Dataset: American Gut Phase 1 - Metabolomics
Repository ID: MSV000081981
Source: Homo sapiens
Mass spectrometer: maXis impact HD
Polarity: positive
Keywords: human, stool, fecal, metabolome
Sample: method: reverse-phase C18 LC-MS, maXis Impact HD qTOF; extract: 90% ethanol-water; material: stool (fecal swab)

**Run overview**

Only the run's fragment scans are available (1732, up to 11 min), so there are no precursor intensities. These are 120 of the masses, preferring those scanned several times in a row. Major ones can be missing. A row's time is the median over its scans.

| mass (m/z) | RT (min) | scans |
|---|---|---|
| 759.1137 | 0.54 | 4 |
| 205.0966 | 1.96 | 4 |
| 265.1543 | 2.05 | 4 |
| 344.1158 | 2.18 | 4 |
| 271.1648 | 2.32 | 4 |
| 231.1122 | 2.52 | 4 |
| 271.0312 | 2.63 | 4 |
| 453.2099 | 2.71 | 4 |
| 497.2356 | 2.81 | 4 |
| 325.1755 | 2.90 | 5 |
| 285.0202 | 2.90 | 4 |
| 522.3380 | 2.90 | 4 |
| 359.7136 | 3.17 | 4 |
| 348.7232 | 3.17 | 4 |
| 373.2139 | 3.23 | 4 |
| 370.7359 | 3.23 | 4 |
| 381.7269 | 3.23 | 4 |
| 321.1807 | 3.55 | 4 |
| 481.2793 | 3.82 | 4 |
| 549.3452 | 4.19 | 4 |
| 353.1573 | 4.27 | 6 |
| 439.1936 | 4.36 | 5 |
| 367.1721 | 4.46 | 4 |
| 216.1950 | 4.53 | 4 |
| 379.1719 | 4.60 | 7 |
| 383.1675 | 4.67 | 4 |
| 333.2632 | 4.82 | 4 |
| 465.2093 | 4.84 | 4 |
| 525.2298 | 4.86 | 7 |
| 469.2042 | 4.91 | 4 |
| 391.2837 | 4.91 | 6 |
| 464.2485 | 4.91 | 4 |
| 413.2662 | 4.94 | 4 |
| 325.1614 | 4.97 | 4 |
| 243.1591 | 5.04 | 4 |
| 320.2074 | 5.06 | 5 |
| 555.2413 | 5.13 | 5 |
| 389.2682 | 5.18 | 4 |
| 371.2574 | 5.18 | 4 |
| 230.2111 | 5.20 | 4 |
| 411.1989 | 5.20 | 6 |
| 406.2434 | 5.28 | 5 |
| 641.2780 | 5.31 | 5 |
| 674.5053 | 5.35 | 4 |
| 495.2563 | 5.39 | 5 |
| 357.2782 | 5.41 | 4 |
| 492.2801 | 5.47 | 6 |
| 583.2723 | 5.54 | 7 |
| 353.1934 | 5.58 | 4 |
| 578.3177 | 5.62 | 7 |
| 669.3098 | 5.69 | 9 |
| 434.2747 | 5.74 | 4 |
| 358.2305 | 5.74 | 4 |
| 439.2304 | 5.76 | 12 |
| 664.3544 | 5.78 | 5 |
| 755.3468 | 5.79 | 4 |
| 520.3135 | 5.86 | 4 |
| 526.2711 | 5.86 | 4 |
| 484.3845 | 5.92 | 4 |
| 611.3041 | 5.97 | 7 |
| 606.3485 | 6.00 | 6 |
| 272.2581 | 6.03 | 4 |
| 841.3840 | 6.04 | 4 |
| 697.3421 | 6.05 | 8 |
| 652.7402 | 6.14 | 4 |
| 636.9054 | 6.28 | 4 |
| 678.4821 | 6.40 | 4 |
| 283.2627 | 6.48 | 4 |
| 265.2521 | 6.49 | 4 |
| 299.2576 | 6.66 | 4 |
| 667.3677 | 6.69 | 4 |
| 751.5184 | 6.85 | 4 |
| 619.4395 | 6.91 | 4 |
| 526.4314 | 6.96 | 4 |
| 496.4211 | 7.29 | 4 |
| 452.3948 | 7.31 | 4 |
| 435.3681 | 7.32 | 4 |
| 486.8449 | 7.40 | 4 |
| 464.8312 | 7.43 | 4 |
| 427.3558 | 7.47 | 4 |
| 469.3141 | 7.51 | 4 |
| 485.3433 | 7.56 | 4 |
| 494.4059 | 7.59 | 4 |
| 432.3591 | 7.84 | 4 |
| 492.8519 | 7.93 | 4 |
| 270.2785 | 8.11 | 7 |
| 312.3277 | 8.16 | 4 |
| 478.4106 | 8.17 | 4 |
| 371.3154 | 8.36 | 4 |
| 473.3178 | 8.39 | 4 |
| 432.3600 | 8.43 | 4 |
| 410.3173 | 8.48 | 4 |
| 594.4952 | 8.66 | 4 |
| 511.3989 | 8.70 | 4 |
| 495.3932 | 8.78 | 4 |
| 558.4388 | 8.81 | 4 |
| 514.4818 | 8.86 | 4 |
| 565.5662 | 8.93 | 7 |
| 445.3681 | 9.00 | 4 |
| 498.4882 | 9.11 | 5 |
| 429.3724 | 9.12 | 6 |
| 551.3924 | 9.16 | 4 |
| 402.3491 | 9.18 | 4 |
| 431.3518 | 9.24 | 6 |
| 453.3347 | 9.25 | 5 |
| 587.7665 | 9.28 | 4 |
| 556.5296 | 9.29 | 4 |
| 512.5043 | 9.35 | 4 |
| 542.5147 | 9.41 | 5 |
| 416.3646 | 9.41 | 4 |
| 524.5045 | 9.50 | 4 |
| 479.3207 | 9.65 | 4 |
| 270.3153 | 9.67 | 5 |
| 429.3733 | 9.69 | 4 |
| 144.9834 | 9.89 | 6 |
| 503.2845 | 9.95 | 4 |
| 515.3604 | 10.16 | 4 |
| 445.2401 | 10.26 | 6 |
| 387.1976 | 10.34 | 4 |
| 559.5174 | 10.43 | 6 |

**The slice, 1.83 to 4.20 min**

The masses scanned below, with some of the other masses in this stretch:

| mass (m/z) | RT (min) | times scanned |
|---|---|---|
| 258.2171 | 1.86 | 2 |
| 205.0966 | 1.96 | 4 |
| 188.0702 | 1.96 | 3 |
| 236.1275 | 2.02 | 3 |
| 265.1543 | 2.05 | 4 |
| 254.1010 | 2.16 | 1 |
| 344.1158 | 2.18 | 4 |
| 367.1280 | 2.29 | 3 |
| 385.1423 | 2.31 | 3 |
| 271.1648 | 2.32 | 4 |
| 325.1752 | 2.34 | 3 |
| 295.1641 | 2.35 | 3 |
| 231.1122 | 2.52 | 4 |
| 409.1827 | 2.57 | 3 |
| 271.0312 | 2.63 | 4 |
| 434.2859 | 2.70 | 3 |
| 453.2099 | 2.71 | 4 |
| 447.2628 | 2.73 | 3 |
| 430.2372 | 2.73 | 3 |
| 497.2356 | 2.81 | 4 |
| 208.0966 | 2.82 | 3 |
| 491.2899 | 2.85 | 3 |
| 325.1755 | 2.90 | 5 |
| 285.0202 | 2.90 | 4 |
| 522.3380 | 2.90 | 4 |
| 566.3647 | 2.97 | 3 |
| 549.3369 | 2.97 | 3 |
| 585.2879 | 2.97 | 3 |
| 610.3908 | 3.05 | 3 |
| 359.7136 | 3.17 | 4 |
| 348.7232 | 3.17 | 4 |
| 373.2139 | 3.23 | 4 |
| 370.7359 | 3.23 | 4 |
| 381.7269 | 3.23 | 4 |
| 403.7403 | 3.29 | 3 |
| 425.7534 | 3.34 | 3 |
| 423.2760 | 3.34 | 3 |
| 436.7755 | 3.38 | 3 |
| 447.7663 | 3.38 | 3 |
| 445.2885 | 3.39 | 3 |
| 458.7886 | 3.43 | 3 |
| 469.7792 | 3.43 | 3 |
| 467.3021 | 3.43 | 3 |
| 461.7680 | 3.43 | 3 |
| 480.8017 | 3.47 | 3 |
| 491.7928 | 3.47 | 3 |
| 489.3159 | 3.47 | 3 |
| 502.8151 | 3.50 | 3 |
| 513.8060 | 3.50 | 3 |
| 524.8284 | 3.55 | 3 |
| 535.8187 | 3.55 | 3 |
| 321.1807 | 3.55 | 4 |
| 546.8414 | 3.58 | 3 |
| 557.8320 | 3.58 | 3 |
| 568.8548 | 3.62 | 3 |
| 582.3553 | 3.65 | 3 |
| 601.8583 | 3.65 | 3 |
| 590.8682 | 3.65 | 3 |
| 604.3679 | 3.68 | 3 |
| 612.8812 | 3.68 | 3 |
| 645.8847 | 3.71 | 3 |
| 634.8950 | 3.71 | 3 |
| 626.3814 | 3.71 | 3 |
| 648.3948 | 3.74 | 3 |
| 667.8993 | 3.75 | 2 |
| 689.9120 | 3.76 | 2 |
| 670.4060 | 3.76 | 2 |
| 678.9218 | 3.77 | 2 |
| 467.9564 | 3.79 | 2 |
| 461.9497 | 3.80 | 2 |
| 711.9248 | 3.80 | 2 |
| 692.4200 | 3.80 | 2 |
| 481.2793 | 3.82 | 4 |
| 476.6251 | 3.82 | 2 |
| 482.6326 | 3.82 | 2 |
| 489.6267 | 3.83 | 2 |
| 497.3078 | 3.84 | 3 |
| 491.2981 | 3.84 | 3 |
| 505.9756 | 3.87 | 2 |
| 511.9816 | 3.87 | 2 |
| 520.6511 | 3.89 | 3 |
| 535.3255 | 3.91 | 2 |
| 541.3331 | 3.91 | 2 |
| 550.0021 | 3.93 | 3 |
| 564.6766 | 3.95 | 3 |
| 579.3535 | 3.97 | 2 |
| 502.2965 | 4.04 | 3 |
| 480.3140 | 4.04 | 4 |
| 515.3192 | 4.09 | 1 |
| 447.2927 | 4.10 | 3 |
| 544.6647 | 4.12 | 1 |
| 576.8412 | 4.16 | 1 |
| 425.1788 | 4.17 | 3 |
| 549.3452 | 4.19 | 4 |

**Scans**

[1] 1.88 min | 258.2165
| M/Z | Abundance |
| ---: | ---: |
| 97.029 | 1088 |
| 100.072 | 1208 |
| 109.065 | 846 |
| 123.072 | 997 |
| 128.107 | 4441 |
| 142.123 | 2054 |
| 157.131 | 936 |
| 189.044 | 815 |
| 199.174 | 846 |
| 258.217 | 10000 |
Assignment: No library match. Formula: undetermined. Fragments with one fitting formula: 142.123 C8H16NO+.

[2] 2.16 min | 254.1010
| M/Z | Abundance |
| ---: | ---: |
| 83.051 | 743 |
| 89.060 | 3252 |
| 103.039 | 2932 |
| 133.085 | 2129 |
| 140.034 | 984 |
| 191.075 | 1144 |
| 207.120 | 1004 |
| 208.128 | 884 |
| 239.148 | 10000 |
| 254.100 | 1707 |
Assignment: Best ion formula, uncertain: C12H16NO5+. A better scan would help confirm this. Much of the strong signal is not assigned to this ion.

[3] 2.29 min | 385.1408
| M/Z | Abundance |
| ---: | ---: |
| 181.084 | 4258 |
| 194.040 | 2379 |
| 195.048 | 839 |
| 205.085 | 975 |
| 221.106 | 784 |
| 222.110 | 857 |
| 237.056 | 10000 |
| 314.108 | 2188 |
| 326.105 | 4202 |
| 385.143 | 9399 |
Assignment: Best ion formula, uncertain: C17H25N2O6S+.
Assigned peaks: 194.040 = C10H10O2S+• | 205.085 = C12H13O3+ (C5H12N2O3S lost) | 221.106 = C15H13N2+ | 237.056 = C12H13O3S+ (C5H12N2O3 lost) | 314.108 = C17H18N2O2S+• | 326.105 = C15H20NO5S+ (C2H5NO lost) | 385.143 = C17H25N2O6S+ (precursor)

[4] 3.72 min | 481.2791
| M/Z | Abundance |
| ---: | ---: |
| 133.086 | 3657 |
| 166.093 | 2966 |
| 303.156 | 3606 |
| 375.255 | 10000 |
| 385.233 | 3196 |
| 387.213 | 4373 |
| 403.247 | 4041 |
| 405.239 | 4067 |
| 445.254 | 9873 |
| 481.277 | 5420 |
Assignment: Best ion formula, uncertain: C26H41O8+. A better scan would help confirm this.

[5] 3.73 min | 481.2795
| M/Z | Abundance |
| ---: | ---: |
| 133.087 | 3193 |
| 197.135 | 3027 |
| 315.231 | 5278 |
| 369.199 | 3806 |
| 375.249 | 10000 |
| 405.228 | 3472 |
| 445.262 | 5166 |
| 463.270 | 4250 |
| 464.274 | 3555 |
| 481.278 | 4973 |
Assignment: Best ion formula, uncertain: C26H41O8+. A better scan would help confirm this.

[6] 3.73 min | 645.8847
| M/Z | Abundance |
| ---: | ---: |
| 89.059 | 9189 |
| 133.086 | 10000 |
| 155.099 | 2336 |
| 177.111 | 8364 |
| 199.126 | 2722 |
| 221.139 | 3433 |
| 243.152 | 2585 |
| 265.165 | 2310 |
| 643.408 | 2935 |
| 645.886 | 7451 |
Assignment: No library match. Formula: undetermined. Fragments with one fitting formula: 133.086 C6H13O3+, 89.059 C4H9O2+. Often a marker: 133.086 (polyethylene glycol unit), 89.059 (polyethylene glycol unit); isomers are possible.

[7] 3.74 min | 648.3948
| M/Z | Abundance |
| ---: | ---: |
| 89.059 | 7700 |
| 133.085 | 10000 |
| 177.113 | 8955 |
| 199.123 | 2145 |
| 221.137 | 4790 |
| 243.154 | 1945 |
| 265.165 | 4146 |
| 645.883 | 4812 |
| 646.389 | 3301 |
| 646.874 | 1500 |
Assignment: Best ion formula, uncertain: C32H58NO12+. A better scan would help confirm this.
Assigned peaks: 89.059 = C4H9O2+ | 133.085 = C6H13O3+ | 221.137 = C10H21O5+ | 265.165 = C12H25O6+

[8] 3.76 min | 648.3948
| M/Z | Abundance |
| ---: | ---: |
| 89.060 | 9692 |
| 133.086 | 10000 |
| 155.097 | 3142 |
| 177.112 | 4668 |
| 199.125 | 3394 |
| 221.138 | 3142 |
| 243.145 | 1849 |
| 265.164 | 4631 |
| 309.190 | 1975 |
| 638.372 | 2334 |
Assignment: Best ion formula, uncertain: C32H58NO12+.
Assigned peaks: 89.060 = C4H9O2+ | 133.086 = C6H13O3+ | 177.112 = C8H17O4+ | 221.138 = C10H21O5+ | 265.164 = C12H25O6+ | 309.190 = C14H29O7+

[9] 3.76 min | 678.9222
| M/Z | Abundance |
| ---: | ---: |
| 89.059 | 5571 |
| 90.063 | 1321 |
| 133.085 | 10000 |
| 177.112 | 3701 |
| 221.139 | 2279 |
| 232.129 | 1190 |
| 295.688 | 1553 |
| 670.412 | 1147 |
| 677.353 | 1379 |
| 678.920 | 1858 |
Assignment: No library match. Formula: undetermined. Fragments with one fitting formula: 89.059 C4H9O2+. Often a marker: 89.059 (polyethylene glycol unit); isomers are possible.

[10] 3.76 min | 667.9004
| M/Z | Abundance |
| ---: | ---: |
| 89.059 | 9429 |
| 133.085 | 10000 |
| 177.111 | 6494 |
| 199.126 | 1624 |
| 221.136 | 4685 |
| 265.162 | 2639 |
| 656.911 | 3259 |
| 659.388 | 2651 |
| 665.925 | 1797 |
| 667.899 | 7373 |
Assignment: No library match. Formula: undetermined. Fragments with one fitting formula: 89.059 C4H9O2+. Often a marker: 89.059 (polyethylene glycol unit); isomers are possible.

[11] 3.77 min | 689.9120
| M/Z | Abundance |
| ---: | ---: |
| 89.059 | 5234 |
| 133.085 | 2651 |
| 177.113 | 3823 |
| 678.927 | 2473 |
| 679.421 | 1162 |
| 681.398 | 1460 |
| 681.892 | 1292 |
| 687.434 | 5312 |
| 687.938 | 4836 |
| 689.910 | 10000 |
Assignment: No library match. Formula: undetermined. Fragments with one fitting formula: 89.059 C4H9O2+. Often a marker: 89.059 (polyethylene glycol unit); isomers are possible.

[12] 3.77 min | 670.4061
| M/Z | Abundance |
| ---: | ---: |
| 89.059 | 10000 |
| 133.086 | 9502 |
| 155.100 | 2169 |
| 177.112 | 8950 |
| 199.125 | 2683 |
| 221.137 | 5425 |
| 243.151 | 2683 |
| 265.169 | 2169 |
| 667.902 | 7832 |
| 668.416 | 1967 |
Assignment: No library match. Formula: undetermined. Fragments with one fitting formula: 89.059 C4H9O2+. Often a marker: 89.059 (polyethylene glycol unit); isomers are possible.

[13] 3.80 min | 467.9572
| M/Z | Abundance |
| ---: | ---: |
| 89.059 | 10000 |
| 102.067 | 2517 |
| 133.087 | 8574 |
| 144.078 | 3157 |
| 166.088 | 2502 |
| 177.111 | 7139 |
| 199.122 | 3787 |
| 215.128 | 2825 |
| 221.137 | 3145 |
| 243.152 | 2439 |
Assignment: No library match. Formula: undetermined. Fragments with one fitting formula: 133.087 C6H13O3+, 89.059 C4H9O2+. Often a marker: 133.087 (polyethylene glycol unit), 89.059 (polyethylene glycol unit); isomers are possible.

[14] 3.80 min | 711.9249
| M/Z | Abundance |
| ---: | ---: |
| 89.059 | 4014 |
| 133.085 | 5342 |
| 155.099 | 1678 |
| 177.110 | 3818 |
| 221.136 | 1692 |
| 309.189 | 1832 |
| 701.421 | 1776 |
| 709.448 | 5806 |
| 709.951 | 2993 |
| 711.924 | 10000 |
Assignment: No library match. Formula: undetermined. Fragments with one fitting formula: 89.059 C4H9O2+. Often a marker: 89.059 (polyethylene glycol unit); isomers are possible.

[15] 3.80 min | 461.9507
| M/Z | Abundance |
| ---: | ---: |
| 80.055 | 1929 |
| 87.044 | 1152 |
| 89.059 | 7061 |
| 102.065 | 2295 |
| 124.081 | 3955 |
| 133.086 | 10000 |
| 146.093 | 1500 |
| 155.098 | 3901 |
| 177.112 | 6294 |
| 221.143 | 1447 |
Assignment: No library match. Formula: undetermined. Fragments with one fitting formula: 89.059 C4H9O2+, 87.044 C4H7O2+. Often a marker: 89.059 (polyethylene glycol unit); isomers are possible.

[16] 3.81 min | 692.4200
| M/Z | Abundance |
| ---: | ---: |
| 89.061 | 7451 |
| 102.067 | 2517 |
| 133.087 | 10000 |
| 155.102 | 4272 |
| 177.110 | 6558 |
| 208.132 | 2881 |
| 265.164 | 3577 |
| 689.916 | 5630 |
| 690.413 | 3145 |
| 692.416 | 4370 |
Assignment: Best ion formula, uncertain: C34H62NO13+.

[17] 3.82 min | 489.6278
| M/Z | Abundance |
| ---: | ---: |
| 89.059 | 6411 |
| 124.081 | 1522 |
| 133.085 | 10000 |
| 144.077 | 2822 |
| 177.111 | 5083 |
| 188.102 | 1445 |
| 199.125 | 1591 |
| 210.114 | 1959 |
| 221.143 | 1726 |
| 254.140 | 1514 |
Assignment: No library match. Formula: undetermined. Fragments with one fitting formula: 89.059 C4H9O2+. Often a marker: 89.059 (polyethylene glycol unit); isomers are possible.

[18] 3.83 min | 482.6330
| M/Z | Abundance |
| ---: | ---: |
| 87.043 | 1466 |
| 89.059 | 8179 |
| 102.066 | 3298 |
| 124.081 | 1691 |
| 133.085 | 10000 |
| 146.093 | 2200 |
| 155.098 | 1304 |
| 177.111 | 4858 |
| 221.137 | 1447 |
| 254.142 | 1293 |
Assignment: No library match. Formula: undetermined. Fragments with one fitting formula: 89.059 C4H9O2+, 87.043 C4H7O2+. Often a marker: 89.059 (polyethylene glycol unit); isomers are possible.

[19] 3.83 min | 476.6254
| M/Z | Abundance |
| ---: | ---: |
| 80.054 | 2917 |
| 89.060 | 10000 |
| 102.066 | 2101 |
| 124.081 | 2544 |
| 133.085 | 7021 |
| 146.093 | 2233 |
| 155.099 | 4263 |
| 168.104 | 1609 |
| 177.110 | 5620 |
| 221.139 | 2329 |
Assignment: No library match. Formula: undetermined. Fragments with one fitting formula: 89.060 C4H9O2+. Often a marker: 89.060 (polyethylene glycol unit); isomers are possible.

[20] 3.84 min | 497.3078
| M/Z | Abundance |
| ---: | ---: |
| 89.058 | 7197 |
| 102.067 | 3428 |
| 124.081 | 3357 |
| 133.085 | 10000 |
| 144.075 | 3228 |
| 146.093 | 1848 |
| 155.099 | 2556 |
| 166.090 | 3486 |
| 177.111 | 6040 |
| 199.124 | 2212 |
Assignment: Best ion formula, uncertain: C27H45O8+. A better scan would help confirm this.

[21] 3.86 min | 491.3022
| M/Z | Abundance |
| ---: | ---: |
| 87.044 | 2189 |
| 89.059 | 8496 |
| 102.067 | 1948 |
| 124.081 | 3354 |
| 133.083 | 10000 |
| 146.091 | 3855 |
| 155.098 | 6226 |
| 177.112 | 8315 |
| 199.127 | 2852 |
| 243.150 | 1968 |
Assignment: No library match. Formula: undetermined. Fragments with one fitting formula: 89.059 C4H9O2+, 87.044 C4H7O2+. Often a marker: 89.059 (polyethylene glycol unit); isomers are possible.

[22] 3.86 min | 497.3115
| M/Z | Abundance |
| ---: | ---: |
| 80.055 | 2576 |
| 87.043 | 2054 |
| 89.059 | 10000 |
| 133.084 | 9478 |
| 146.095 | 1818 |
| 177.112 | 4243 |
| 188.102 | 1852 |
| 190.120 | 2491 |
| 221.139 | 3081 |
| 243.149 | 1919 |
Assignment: Best ion formula, uncertain: C27H45O8+. A better scan would help confirm this. Much of the strong signal is not assigned to this ion.

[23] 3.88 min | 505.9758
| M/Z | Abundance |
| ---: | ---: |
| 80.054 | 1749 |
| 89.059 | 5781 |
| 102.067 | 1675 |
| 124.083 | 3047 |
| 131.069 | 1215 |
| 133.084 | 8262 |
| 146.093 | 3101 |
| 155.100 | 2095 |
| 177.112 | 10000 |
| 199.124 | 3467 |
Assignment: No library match. Formula: undetermined. Fragments with one fitting formula: 89.059 C4H9O2+. Often a marker: 89.059 (polyethylene glycol unit); isomers are possible.

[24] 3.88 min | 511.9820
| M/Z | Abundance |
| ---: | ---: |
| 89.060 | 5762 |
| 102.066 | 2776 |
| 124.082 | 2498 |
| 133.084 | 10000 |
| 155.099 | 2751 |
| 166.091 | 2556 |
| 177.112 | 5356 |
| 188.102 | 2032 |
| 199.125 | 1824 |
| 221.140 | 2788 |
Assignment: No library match. Formula: undetermined. Fragments with one fitting formula: 89.060 C4H9O2+. Often a marker: 89.060 (polyethylene glycol unit); isomers are possible.

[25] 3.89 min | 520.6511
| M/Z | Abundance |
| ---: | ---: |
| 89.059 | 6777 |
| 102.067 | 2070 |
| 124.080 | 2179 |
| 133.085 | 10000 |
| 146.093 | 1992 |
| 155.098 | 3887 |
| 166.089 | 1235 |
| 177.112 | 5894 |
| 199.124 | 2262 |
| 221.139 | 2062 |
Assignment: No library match. Formula: undetermined. Fragments with one fitting formula: 89.059 C4H9O2+. Often a marker: 89.059 (polyethylene glycol unit); isomers are possible.

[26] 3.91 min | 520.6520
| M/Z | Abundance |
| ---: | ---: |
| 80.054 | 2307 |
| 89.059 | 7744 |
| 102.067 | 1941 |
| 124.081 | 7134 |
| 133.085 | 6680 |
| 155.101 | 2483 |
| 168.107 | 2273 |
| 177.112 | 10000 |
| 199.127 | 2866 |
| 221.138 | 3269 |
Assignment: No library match. Formula: undetermined. Fragments with one fitting formula: 89.059 C4H9O2+. Often a marker: 89.059 (polyethylene glycol unit); isomers are possible.

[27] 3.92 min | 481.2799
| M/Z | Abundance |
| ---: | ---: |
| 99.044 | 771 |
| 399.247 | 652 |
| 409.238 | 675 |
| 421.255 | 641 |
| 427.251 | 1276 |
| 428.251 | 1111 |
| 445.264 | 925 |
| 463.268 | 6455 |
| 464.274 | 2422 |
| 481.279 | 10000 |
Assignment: Best ion formula, uncertain: C26H41O8+. This ion alone may not settle the call.
Assigned peaks: 99.044 = C5H7O2+ | 409.238 = C26H33O4+ | 463.268 = C26H39O7+ (H2O lost) | 481.279 = C26H41O8+ (precursor)

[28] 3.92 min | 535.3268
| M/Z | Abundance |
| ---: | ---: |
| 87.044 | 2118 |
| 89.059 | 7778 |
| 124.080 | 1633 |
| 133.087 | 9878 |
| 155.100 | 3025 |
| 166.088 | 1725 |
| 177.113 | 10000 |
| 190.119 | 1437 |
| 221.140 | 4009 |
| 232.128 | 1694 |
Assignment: Best ion formula, uncertain: C30H47O8+. A better scan would help confirm this.

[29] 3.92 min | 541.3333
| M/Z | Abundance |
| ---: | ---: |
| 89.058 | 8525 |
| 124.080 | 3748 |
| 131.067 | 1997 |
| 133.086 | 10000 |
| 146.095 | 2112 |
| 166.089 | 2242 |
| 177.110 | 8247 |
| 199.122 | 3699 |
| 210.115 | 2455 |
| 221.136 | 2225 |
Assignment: Best ion formula, uncertain: C27H50NaO9+. The call may need more than this one scan. Much of the strong signal is not assigned to this ion.

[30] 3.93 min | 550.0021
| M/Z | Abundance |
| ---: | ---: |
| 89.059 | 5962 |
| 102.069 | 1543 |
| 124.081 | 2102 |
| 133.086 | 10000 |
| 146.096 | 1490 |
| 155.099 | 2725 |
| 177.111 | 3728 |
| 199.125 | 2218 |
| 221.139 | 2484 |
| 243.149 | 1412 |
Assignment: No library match. Formula: undetermined. Fragments with one fitting formula: 146.096 C10H12N+, 89.059 C4H9O2+. Often a marker: 89.059 (polyethylene glycol unit); isomers are possible.

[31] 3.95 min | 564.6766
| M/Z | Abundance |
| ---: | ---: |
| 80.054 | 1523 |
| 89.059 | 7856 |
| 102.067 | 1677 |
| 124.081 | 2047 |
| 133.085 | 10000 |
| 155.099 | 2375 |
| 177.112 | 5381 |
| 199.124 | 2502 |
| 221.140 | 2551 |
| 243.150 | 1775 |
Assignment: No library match. Formula: undetermined. Fragments with one fitting formula: 89.059 C4H9O2+. Often a marker: 89.059 (polyethylene glycol unit); isomers are possible.

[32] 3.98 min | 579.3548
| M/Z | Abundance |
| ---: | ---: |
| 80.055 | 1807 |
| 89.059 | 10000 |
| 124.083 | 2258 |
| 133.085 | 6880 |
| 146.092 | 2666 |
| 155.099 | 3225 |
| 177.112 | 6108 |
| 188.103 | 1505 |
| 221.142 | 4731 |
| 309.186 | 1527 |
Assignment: Best ion formula, uncertain: C32H51O9+. A better scan would help confirm this.
Assigned peaks: 309.186 = C21H25O2+

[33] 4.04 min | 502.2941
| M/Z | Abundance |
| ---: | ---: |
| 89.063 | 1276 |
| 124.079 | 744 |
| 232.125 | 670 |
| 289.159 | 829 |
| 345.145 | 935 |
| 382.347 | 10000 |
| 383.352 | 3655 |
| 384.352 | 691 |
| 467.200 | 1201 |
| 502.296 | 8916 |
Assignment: Best ion formula, uncertain: C27H45NNaO4S+. A better scan would help confirm this.

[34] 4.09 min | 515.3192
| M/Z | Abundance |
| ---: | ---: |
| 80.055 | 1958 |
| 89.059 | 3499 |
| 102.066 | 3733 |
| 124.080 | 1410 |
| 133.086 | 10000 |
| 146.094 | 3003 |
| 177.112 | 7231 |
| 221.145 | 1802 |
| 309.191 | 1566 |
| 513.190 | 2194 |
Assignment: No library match. Formula: undetermined. Fragments with one fitting formula: 133.086 C6H13O3+, 89.059 C4H9O2+. Often a marker: 133.086 (polyethylene glycol unit), 89.059 (polyethylene glycol unit); isomers are possible.

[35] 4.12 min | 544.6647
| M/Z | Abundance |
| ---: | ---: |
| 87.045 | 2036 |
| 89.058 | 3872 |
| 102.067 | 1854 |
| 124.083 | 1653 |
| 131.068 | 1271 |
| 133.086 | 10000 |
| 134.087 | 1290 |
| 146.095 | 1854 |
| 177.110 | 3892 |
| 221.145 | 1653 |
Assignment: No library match. Formula: undetermined. Fragments with one fitting formula: 133.086 C6H13O3+, 87.045 C4H7O2+. Often a marker: 133.086 (polyethylene glycol unit); isomers are possible.

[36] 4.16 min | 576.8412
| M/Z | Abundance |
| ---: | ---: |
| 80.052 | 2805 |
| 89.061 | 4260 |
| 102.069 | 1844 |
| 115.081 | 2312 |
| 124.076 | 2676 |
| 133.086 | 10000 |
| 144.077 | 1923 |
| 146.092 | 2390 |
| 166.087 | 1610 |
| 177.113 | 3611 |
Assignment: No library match. Formula: undetermined. Fragments with one fitting formula: 133.086 C6H13O3+, 124.076 C7H10NO+. Often a marker: 133.086 (polyethylene glycol unit); isomers are possible.

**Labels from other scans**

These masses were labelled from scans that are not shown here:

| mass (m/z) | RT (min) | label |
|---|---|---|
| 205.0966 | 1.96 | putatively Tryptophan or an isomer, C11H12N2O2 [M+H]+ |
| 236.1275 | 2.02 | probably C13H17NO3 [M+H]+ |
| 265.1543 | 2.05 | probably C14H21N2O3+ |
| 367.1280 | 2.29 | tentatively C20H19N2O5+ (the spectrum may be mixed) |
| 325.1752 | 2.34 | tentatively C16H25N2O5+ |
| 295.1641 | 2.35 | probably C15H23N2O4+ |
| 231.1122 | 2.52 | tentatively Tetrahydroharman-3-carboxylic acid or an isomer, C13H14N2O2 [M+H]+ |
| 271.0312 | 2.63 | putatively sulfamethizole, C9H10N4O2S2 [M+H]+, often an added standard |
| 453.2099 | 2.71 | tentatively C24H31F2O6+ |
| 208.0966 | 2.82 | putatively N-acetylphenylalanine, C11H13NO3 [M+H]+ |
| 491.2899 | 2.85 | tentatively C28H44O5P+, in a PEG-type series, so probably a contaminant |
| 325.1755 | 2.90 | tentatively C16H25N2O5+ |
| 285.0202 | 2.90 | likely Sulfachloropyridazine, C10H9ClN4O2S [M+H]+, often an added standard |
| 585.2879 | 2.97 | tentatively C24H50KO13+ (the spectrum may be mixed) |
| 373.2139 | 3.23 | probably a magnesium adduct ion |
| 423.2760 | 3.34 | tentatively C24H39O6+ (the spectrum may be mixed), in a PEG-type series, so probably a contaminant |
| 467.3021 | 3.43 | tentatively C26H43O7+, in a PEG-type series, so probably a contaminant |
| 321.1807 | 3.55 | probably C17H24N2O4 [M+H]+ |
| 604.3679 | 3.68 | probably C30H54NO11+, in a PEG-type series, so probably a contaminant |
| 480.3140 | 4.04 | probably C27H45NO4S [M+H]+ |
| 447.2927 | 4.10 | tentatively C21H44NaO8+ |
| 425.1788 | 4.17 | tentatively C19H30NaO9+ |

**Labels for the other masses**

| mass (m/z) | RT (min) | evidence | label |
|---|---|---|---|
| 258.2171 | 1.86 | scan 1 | unassigned |
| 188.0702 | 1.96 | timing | probably [M+H-NH3]+ of the molecule that gives 205.0966 (putatively Tryptophan or an isomer) |
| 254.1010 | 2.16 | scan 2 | tentatively C12H16NO5+ (the spectrum may be mixed) |
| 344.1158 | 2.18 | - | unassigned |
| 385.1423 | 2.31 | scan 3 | tentatively C17H25N2O6S+ |
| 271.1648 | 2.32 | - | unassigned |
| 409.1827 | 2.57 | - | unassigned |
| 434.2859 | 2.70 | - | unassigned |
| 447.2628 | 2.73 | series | likely an ethoxylated polymer, in a series with steps of C2H4O |
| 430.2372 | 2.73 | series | likely an ethoxylated polymer, in a series with steps of C2H4O |
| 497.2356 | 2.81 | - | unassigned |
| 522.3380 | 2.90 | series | likely an ethoxylated polymer, in a series with steps of C2H4O |
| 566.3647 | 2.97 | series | likely an ethoxylated polymer, in a series with steps of C2H4O |
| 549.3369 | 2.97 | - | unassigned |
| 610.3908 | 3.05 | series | likely an ethoxylated polymer, in a series with steps of C2H4O |
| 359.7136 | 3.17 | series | likely an ethoxylated polymer, in a series with steps of C2H4O |
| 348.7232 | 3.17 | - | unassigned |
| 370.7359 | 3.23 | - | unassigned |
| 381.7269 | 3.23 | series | likely an ethoxylated polymer, in a series with steps of C2H4O |
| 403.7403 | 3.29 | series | likely an ethoxylated polymer, in a series with steps of C2H4O |
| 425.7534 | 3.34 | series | likely an ethoxylated polymer, in a series with steps of C2H4O |
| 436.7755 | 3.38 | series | likely an ethoxylated polymer, in a series with steps of C2H4O |
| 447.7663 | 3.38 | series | likely an ethoxylated polymer, in a series with steps of C2H4O |
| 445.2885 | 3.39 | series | likely an ethoxylated polymer, in a series with steps of C2H4O |
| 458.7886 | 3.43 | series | likely an ethoxylated polymer, in a series with steps of C2H4O |
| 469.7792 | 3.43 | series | likely an ethoxylated polymer, in a series with steps of C2H4O |
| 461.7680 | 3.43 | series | likely an ethoxylated polymer, in a series with steps of C2H4O |
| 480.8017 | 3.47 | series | likely an ethoxylated polymer, in a series with steps of C2H4O |
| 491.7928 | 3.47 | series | likely an ethoxylated polymer, in a series with steps of C2H4O |
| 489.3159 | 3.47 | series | likely an ethoxylated polymer, in a series with steps of C2H4O |
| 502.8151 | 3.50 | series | likely an ethoxylated polymer, in a series with steps of C2H4O |
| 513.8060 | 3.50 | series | likely an ethoxylated polymer, in a series with steps of C2H4O |
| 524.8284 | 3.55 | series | likely an ethoxylated polymer, in a series with steps of C2H4O |
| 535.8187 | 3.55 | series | likely an ethoxylated polymer, in a series with steps of C2H4O |
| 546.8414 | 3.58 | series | likely an ethoxylated polymer, in a series with steps of C2H4O |
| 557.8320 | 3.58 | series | likely an ethoxylated polymer, in a series with steps of C2H4O |
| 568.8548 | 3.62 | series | likely an ethoxylated polymer, in a series with steps of C2H4O |
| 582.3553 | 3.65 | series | likely an ethoxylated polymer, in a series with steps of C2H4O |
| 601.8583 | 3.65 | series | likely an ethoxylated polymer, in a series with steps of C2H4O |
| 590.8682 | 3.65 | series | likely an ethoxylated polymer, in a series with steps of C2H4O |
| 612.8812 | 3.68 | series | likely an ethoxylated polymer, in a series with steps of C2H4O |
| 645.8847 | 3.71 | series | likely an ethoxylated polymer, in a series with steps of C2H4O |
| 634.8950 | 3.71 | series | likely an ethoxylated polymer, in a series with steps of C2H4O |
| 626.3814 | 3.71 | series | likely an ethoxylated polymer, in a series with steps of C2H4O |
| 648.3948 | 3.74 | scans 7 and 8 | tentatively C32H58NO12+, in a PEG-type series, so probably a contaminant |
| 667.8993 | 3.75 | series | likely an ethoxylated polymer, in a series with steps of C2H4O |
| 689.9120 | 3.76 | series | likely an ethoxylated polymer, in a series with steps of C2H4O |
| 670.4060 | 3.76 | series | likely an ethoxylated polymer, in a series with steps of C2H4O |
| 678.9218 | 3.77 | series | likely an ethoxylated polymer, in a series with steps of C2H4O |
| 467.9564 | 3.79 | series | likely an ethoxylated polymer, in a series with steps of C2H4O |
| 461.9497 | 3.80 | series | likely an ethoxylated polymer, in a series with steps of C2H4O |
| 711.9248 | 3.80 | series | likely an ethoxylated polymer, in a series with steps of C2H4O |
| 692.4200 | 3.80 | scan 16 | tentatively C34H62NO13+, in a PEG-type series, so probably a contaminant |
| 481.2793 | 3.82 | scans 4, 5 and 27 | tentatively C26H41O8+ |
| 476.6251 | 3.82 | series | likely an ethoxylated polymer, in a series with steps of C2H4O |
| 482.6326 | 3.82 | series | likely an ethoxylated polymer, in a series with steps of C2H4O |
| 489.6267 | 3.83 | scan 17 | unassigned |
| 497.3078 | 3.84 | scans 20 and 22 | tentatively C27H45O8+, in a PEG-type series, so probably a contaminant |
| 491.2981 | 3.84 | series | likely an ethoxylated polymer, in a series with steps of C2H4O |
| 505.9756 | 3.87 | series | likely an ethoxylated polymer, in a series with steps of C2H4O |
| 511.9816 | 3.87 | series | likely an ethoxylated polymer, in a series with steps of C2H4O |
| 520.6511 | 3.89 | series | likely an ethoxylated polymer, in a series with steps of C2H4O |
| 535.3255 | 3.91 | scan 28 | tentatively C30H47O8+, in a PEG-type series, so probably a contaminant |
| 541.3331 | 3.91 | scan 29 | tentatively C27H50NaO9+ (the spectrum may be mixed), in a PEG-type series, so probably a contaminant |
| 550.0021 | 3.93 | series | likely an ethoxylated polymer, in a series with steps of C2H4O |
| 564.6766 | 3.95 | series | likely an ethoxylated polymer, in a series with steps of C2H4O |
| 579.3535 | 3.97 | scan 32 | tentatively C32H51O9+, in a PEG-type series, so probably a contaminant |
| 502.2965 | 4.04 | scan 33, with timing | probably [M+Na]+ of the molecule that gives 480.3140 (C27H45NO4S) |
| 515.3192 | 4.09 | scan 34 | unassigned |
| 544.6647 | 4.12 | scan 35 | unassigned |
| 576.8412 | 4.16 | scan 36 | unassigned |
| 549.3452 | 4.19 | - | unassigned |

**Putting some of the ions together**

- At 1.96 min, 2 masses probably come from one molecule, putatively Tryptophan or an isomer (C11H12N2O2): 205.0966 [M+H]+ and 188.0702 [M+H-NH3]+.
- At 4.04 min, 2 masses probably come from one molecule, C27H45NO4S: 480.3140 [M+H]+ and 502.2965 [M+Na]+.